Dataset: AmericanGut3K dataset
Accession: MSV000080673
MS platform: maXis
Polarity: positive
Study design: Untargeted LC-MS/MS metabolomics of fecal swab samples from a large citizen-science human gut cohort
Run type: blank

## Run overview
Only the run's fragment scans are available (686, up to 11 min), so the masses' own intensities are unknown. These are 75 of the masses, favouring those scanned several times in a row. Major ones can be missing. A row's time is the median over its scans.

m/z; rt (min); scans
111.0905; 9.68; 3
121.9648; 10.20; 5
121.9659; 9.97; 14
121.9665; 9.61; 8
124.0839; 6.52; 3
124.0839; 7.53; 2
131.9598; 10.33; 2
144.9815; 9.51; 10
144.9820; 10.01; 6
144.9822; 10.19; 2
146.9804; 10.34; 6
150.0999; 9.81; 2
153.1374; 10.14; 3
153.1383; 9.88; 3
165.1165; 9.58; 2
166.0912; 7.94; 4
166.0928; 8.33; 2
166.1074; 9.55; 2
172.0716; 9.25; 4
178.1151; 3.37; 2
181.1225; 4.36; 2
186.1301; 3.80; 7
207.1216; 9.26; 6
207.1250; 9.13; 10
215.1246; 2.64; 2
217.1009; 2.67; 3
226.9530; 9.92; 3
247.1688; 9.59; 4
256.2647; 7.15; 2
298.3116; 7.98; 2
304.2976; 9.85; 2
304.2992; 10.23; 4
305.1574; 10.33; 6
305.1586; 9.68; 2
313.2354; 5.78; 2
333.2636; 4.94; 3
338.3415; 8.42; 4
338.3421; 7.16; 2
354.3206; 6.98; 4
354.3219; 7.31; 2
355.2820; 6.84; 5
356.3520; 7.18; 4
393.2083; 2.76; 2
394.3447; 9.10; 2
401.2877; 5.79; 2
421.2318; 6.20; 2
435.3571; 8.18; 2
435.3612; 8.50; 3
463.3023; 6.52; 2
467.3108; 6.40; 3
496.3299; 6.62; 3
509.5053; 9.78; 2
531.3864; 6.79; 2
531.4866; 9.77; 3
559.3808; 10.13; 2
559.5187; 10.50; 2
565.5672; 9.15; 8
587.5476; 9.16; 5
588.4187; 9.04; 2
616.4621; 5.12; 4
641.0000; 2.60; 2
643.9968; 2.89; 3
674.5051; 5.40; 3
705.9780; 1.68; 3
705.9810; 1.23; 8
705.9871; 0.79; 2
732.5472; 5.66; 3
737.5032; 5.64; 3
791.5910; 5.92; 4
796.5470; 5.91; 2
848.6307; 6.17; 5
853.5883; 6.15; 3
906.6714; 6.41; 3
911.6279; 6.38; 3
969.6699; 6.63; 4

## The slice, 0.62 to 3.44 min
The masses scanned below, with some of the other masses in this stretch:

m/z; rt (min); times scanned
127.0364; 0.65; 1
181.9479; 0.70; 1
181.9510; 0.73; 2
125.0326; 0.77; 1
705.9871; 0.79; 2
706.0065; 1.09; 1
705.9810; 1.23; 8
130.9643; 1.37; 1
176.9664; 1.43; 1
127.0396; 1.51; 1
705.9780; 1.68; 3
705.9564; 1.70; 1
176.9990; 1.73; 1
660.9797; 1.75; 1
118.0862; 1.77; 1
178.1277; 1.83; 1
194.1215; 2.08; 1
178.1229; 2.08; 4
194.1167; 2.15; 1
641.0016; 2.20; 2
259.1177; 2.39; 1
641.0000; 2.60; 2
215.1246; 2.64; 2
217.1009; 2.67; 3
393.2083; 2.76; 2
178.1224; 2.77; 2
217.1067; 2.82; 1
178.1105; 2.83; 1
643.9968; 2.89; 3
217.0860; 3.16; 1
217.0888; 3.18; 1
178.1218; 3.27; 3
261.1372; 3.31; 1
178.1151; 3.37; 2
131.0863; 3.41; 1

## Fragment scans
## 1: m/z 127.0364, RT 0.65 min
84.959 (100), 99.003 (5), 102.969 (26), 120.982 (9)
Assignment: Reads as inorganic or metal-containing ion. Confidence 0.80.

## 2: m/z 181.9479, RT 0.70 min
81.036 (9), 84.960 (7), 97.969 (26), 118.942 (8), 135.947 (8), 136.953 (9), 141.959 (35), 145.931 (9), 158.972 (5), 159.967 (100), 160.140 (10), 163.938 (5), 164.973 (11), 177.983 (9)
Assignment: Reads as inorganic or metal-containing ion. Confidence 0.80.

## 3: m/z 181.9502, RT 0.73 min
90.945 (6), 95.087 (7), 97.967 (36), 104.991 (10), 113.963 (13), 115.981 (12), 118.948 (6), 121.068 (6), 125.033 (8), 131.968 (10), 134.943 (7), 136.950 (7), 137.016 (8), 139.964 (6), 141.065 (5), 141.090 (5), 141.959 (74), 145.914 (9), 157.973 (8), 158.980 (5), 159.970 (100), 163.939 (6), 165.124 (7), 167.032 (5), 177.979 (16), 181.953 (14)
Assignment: Reads as inorganic or metal-containing ion. Confidence 0.80.

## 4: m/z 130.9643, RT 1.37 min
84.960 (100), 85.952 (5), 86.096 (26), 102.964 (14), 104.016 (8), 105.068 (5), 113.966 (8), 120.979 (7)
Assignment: Reads as inorganic or metal-containing ion. Confidence 0.80.

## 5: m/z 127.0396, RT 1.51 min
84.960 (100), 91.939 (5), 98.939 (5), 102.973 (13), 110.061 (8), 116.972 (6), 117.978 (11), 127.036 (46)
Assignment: Reads as inorganic or metal-containing ion. Confidence 0.80.

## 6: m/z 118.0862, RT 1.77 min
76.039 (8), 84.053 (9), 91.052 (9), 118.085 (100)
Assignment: Ion formula C5H12NO2+; adduct and structure open.

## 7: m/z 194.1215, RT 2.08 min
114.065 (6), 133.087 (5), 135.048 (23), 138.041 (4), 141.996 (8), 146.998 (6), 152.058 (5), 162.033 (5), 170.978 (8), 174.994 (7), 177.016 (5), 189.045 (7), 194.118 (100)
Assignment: Neutral losses: C3H9N to 135.048.

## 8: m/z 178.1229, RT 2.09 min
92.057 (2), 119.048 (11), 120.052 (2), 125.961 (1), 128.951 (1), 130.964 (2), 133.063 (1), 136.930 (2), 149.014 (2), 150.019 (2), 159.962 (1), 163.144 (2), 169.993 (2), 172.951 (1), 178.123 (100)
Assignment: Best ion formula, uncertain: C11H16NO+.

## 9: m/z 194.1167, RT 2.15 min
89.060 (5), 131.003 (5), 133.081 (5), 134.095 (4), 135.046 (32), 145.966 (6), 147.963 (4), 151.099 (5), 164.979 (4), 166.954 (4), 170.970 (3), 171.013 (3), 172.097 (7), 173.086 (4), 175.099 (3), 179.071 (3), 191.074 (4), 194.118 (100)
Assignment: Best ion formula, uncertain: C11H16NO2+. This scan alone may not settle the call.

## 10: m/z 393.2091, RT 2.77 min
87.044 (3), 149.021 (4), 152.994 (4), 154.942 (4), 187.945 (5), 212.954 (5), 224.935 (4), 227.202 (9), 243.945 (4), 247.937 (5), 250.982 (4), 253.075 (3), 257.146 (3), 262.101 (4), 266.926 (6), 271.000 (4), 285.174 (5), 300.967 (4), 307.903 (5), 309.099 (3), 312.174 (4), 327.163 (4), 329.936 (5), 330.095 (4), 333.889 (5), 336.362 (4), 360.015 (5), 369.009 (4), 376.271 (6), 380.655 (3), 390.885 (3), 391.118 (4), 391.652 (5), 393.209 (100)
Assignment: Ion formula C16H34NaO9+; adduct and structure open. Another ion of the same compound would help confirm this.

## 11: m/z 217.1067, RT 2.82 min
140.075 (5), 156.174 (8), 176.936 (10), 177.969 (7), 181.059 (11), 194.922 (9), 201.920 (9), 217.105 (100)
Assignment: Best ion formula, uncertain: C10H17O5+. This scan alone may not settle the call.

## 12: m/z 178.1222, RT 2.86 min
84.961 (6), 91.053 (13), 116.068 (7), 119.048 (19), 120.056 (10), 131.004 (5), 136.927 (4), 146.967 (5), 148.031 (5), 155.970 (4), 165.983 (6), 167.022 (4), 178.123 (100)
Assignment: Ion formula C11H16NO+; adduct and structure open.

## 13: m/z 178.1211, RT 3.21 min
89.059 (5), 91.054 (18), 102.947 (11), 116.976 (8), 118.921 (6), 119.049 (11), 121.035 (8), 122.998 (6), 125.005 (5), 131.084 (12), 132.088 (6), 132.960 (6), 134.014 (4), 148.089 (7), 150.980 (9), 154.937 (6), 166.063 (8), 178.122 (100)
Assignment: Small ions: 91.054 C7H7+.

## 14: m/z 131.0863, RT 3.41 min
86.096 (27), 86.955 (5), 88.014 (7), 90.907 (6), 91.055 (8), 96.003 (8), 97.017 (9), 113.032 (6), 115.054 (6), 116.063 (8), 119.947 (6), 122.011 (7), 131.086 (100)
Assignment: Small ions: 115.054 C9H7+, 91.055 C7H7+.

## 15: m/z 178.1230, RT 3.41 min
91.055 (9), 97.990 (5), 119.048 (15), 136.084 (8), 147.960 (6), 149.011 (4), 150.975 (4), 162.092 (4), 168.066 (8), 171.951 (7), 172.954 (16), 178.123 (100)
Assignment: C11H16NO+; most likely C11H15NO as [M+H]+. No structure assigned.

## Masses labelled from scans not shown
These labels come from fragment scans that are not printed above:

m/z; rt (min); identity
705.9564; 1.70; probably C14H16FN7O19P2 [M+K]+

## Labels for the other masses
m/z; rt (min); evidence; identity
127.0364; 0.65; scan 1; probably an inorganic or metal-containing ion
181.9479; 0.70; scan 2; probably an inorganic or metal-containing ion
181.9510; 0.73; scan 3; probably an inorganic or metal-containing ion
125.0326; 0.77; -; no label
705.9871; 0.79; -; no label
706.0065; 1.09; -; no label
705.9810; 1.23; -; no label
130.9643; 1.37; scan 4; probably an inorganic or metal-containing ion
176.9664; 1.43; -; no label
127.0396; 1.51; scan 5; probably an inorganic or metal-containing ion
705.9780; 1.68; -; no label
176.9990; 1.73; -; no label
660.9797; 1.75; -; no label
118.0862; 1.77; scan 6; probably C5H12NO2+
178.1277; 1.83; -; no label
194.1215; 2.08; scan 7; no label
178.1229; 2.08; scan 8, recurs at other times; tentatively C11H16NO+ (perhaps background, or a peak's tail)
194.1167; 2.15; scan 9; tentatively C11H16NO2+
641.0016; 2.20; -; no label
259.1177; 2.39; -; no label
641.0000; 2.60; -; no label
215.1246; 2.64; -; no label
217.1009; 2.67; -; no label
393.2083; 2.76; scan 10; probably C16H34NaO9+
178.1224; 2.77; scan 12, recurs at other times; probably C11H16NO+ (perhaps background, or a peak's tail)
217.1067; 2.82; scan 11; tentatively C10H17O5+
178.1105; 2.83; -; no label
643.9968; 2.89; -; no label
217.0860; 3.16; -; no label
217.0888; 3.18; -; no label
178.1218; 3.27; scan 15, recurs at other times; probably C11H15NO [M+H]+ (perhaps background, or a peak's tail)
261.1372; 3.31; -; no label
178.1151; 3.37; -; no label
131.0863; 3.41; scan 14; no label